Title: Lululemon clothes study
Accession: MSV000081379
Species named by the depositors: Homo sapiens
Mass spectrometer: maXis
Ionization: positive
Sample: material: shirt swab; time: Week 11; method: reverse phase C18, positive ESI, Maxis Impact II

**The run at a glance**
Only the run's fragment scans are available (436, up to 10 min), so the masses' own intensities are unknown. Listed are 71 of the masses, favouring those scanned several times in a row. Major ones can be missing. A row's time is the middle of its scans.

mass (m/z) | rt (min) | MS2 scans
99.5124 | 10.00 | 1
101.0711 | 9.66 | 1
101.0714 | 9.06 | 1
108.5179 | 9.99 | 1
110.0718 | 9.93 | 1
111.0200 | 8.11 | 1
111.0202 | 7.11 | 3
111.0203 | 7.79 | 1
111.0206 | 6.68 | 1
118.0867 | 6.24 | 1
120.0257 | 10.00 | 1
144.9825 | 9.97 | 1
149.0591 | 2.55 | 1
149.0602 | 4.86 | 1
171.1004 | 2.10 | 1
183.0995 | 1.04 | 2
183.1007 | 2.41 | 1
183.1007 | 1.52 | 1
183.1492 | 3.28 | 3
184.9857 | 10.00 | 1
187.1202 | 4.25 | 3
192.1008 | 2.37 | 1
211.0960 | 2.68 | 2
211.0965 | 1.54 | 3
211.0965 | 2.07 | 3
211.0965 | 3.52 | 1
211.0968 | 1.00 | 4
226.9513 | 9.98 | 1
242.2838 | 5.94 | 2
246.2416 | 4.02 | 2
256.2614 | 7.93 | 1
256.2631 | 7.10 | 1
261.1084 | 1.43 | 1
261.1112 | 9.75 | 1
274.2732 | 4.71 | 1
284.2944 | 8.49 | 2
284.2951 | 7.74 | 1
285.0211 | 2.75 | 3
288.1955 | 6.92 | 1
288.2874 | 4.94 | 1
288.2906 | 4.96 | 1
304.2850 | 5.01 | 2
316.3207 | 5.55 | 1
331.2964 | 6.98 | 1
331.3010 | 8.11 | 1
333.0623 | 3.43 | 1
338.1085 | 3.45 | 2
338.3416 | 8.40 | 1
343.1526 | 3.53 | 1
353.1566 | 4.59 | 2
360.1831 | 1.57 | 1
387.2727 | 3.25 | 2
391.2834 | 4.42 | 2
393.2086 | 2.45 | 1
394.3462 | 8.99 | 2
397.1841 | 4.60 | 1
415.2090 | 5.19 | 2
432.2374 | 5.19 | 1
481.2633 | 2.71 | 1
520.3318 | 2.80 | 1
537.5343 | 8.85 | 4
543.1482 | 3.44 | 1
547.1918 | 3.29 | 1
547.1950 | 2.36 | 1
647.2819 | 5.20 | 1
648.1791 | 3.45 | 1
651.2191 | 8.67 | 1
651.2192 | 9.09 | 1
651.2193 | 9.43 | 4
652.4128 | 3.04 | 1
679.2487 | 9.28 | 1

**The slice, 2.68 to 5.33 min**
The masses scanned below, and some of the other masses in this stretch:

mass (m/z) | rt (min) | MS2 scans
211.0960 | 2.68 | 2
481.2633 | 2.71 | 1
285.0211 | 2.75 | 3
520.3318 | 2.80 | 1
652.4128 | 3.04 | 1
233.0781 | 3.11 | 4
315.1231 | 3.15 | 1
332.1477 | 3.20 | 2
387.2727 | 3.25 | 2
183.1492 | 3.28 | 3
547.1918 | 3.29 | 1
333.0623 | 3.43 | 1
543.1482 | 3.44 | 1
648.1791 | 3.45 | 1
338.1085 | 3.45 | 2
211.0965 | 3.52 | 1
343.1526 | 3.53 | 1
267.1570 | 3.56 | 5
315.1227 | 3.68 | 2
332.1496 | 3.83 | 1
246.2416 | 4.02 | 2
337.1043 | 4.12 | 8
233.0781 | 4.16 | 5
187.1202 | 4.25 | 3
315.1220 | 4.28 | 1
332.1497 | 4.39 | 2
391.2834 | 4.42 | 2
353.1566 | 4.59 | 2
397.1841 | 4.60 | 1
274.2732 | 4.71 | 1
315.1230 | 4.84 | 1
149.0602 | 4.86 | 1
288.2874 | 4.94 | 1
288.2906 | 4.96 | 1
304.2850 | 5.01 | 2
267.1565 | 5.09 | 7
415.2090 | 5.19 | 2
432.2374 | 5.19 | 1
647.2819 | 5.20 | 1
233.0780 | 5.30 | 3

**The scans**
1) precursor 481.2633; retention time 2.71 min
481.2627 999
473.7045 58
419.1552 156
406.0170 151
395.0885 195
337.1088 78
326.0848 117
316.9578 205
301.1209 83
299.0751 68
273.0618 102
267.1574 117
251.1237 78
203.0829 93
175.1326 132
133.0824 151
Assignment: The ion is C20H42NaO11+. This ion alone may not settle the call.

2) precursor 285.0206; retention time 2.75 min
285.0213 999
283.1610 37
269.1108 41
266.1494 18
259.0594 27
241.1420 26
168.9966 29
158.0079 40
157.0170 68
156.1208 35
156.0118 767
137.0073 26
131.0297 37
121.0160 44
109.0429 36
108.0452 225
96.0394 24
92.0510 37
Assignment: Likely Sulfachloropyridazine, Nc1ccc(S(=O)(=O)Nc2ccc(Cl)nn2)cc1 (C10H9ClN4O2S, [M+H]+).
Assigned peaks:
  m/z 108.0452 C6H6NO+
  m/z 156.0118 C6H6NO2S+ from *S(=O)(=O)c1ccc(N)cc1
  m/z 285.0213 precursor
Possible structures for C10H9ClN4O2S [M+H]+ (probability):
  88% Sulfachloropyridazine, Nc1ccc(S(=O)(=O)Nc2ccc(Cl)nn2)cc1
  4% Sulfaclozine, Nc1ccc(S(=O)(=O)Nc2cncc(Cl)n2)cc1
  8% not listed

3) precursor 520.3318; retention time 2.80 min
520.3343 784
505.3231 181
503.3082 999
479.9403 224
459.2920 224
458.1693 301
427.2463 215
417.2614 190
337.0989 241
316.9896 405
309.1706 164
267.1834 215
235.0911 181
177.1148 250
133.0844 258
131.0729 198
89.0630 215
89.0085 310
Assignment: Best ion formula, uncertain: C22H50NO12+. A better scan would help confirm this.

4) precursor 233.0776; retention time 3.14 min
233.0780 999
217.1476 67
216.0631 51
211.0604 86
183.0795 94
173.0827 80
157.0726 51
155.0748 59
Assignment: The ion is C11H14NaO4+. This ion alone may not settle the call.

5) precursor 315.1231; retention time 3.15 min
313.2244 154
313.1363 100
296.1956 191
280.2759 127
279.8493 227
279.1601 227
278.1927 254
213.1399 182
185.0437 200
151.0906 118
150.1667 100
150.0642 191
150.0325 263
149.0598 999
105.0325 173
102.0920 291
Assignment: Tentatively Diethylene glycol dibenzoate, O=C(OCCOCCOC(=O)c1ccccc1)c1ccccc1 (C18H18O5, [M+H]+).

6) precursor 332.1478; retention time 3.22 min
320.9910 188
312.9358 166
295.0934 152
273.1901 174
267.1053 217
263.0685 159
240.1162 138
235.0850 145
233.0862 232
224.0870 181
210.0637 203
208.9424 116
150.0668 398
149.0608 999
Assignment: The ion is C18H22NO5+. A better scan would help confirm this.
Assigned peaks:
  m/z 149.0608 C9H9O2+

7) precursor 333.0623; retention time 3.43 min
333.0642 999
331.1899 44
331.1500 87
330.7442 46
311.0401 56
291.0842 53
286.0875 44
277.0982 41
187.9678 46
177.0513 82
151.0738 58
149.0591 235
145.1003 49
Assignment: Best ion formula, uncertain: C12H14N4NaO4S+. This ion alone may not settle the call.

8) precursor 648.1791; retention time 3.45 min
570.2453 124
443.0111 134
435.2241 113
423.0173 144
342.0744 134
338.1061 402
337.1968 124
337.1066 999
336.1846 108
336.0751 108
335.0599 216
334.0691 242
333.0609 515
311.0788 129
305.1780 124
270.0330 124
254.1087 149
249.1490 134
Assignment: Candidate ion formulas, none certain: C26H34NO18+ 0.08. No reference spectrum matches.

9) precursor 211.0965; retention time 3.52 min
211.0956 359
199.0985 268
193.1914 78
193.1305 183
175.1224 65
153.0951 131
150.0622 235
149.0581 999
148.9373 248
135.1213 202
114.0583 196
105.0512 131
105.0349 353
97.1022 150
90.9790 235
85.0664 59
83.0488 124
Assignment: C11H15O4+; most likely C11H14O4 as [M+H]+. No structure assigned.
Assigned peaks:
  m/z 83.0488 C5H7O+
  m/z 85.0664 C5H9O+
  m/z 97.1022 C7H13+
  m/z 105.0349 C7H5O+
  m/z 149.0581 C9H9O2+ loss of C2H6O2
  m/z 211.0956 precursor
Possible structures for C11H14O4 [M+H]+ (probability):
  40% 2-(2-Hydroxyethoxy)ethyl benzoate, O=C(OCCOCCO)c1ccccc1
  60% not listed

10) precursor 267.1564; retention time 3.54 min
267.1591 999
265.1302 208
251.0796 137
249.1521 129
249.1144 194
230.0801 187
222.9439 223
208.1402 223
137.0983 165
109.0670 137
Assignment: Best ion formula, uncertain: C15H23O4+. A better scan would help confirm this.

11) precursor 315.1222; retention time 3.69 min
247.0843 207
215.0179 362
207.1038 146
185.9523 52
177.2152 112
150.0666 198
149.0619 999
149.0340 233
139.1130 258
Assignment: Best ion formula, uncertain: C18H19O5+. A better scan would help confirm this. Much of the strong signal is not assigned to this ion.

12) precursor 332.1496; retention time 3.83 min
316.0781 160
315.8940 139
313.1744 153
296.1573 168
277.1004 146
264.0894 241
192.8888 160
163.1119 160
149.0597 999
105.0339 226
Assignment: Best ion formula, uncertain: C18H22NO5+.
Assigned peaks:
  m/z 105.0339 C7H5O+
  m/z 149.0597 C9H9O2+
  m/z 163.1119 C11H15O+
  m/z 264.0894 C13H14NO5+ loss of C5H8

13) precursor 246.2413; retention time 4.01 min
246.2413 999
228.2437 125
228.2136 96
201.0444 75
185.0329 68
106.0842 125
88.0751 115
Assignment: Best ion formula, uncertain: C14H32NO2+.

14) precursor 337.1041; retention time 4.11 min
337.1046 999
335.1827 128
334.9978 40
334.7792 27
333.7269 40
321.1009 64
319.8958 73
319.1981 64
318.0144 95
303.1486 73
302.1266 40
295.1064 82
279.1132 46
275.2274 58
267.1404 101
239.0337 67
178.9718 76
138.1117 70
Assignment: Best ion formula, uncertain: C18H18NaO5+. This ion alone may not settle the call.

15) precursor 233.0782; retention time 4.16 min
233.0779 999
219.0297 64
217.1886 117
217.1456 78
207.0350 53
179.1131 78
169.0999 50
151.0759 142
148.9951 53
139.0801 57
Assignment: Best ion formula, uncertain: C11H14NaO4+.

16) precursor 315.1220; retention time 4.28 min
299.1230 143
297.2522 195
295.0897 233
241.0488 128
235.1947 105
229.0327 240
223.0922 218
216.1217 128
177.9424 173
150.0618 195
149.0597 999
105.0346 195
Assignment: Likely Diethylene glycol dibenzoate, O=C(OCCOCCOC(=O)c1ccccc1)c1ccccc1 (C18H18O5, [M+H]+). Much of the strong signal is not assigned to this ion.

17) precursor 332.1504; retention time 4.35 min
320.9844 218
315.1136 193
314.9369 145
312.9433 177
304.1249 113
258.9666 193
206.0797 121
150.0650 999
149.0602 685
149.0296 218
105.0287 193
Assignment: The ion is C18H22NO5+. A better scan would help confirm this. Much of the strong signal is not assigned to this ion.

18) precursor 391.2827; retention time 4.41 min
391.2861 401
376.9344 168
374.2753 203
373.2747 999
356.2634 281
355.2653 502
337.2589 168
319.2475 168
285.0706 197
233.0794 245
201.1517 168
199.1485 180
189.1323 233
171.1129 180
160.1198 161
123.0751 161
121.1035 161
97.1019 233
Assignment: The ion is C24H39O4+. Much of the strong signal is not assigned to this ion.

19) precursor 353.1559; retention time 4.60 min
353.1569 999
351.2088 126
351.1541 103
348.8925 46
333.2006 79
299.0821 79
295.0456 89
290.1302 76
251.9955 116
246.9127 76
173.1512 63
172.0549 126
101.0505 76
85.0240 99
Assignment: Best ion formula, uncertain: C16H26NaO7+. This ion alone may not settle the call.

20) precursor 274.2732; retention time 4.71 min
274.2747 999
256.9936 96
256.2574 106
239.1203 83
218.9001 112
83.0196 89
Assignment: Best ion formula, uncertain: C16H36NO2+. A better scan would help confirm this.

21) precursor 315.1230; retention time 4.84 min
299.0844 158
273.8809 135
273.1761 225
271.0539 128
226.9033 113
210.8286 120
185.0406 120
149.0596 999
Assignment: Best ion formula, uncertain: C16H20NaO5+. A better scan would help confirm this.
Assigned peaks:
  m/z 149.0596 C9H9O2+
  m/z 185.0406 C6H10NaO5+
Possible structures for C16H20O5 [M+Na]+ (probability):
  27% 2-[2-(2-prop-2-ynoxyethoxy)ethoxy]ethyl benzoate, C#CCOCCOCCOCCOC(=O)c1ccccc1
  73% not listed

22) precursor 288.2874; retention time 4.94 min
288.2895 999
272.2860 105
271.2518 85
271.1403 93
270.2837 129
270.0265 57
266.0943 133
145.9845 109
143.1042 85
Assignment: Best ion formula, uncertain: C17H38NO2+. A better scan would help confirm this.

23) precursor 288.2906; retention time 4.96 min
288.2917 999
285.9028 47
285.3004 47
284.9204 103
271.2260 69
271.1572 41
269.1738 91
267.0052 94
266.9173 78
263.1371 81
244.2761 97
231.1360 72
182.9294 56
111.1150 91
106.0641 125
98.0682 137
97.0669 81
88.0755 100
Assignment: Best ion formula, uncertain: C17H38NO2+. A better scan would help confirm this.

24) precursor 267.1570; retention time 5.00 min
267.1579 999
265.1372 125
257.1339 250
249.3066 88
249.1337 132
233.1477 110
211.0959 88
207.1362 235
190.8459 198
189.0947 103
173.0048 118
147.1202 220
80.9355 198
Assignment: Best ion formula, uncertain: C15H23O4+. A better scan would help confirm this.

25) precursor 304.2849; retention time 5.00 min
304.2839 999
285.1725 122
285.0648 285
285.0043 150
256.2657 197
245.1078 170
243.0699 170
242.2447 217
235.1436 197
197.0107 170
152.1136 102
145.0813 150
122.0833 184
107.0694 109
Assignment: Best ion formula, uncertain: C17H38NO3+. A better scan would help confirm this. Much of the strong signal is not assigned to this ion.

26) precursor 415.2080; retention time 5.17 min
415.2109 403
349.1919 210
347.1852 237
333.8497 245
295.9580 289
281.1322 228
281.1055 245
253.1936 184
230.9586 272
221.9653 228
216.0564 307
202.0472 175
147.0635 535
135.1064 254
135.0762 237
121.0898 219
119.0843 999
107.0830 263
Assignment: The ion is C24H31O6+. A better scan would help confirm this.

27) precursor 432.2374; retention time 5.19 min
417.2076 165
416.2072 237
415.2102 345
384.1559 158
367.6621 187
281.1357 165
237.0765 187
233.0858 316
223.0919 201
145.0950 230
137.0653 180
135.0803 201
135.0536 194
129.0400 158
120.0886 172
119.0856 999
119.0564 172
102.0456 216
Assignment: The ion is C24H34NO6+. A better scan would help confirm this.
Assigned peaks:
  m/z 119.0856 C9H11+
  m/z 135.0803 C9H11O+
  m/z 237.0765 C12H13O5+
  m/z 281.1357 C15H21O5+
  m/z 415.2102 C24H31O6+ loss of NH3
  m/z 416.2072 C23H30NO6+ loss of CH4

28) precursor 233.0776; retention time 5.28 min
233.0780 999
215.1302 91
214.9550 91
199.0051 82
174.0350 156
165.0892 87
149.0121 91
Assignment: The ion is C11H14NaO4+. This ion alone may not settle the call.

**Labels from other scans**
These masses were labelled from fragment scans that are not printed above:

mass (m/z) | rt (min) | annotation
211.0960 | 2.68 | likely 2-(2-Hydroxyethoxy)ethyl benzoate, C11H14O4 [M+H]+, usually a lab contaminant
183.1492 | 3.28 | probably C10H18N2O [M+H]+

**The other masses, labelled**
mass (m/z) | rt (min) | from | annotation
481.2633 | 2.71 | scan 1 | probably C20H42NaO11+
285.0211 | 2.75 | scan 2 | likely Sulfachloropyridazine, C10H9ClN4O2S [M+H]+, often an added standard
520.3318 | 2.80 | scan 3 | tentatively C22H50NO12+
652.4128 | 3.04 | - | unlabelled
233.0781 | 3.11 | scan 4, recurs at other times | probably C11H14NaO4+ (perhaps background, or a peak's tail)
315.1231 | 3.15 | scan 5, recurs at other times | tentatively Diethylene glycol dibenzoate, C18H18O5 [M+H]+, usually a lab contaminant (perhaps background, or a peak's tail)
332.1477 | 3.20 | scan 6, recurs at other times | probably C18H22NO5+ (perhaps background, or a peak's tail)
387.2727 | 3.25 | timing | probably [2M+Na]+ of the molecule that gives 183.1492 (C10H18N2O)
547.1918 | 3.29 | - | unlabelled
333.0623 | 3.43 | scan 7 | tentatively C12H14N4NaO4S+
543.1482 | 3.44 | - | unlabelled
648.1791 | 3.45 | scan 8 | unlabelled
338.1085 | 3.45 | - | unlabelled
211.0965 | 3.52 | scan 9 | probably C11H14O4 [M+H]+
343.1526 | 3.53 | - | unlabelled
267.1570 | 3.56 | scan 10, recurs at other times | tentatively C15H23O4+ (perhaps background, or a peak's tail)
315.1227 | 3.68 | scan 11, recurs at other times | tentatively C18H19O5+ (the spectrum may be mixed) (perhaps background, or a peak's tail)
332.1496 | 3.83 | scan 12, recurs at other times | tentatively C18H22NO5+ (perhaps background, or a peak's tail)
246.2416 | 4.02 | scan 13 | tentatively C14H32NO2+
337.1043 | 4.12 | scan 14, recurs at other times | tentatively C18H18NaO5+ (perhaps background, or a peak's tail)
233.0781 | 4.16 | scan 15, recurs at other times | tentatively C11H14NaO4+ (perhaps background, or a peak's tail)
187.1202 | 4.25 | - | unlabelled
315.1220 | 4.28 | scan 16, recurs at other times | likely Diethylene glycol dibenzoate, C18H18O5 [M+H]+ (the spectrum may be mixed), usually a lab contaminant (perhaps background, or a peak's tail)
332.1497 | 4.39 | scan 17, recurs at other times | probably C18H22NO5+ (the spectrum may be mixed) (perhaps background, or a peak's tail)
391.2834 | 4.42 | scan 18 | probably C24H39O4+ (the spectrum may be mixed)
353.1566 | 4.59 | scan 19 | tentatively C16H26NaO7+
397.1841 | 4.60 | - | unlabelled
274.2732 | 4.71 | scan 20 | tentatively C16H36NO2+
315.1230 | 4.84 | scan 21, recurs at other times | tentatively C16H20NaO5+ (perhaps background, or a peak's tail)
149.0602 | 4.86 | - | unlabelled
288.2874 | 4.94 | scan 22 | tentatively C17H38NO2+
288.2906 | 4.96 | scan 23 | tentatively C17H38NO2+
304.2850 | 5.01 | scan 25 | tentatively C17H38NO3+ (the spectrum may be mixed)
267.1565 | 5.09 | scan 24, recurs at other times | tentatively C15H23O4+ (perhaps background, or a peak's tail)
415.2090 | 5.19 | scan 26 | probably C24H31O6+
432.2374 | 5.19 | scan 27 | probably C24H34NO6+
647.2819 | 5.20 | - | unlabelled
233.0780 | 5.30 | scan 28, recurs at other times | probably C11H14NaO4+ (perhaps background, or a peak's tail)

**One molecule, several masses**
- At 3.28 min, 2 masses probably come from one molecule, C10H18N2O: 183.1492 [M+H]+ and 387.2727 [2M+Na]+.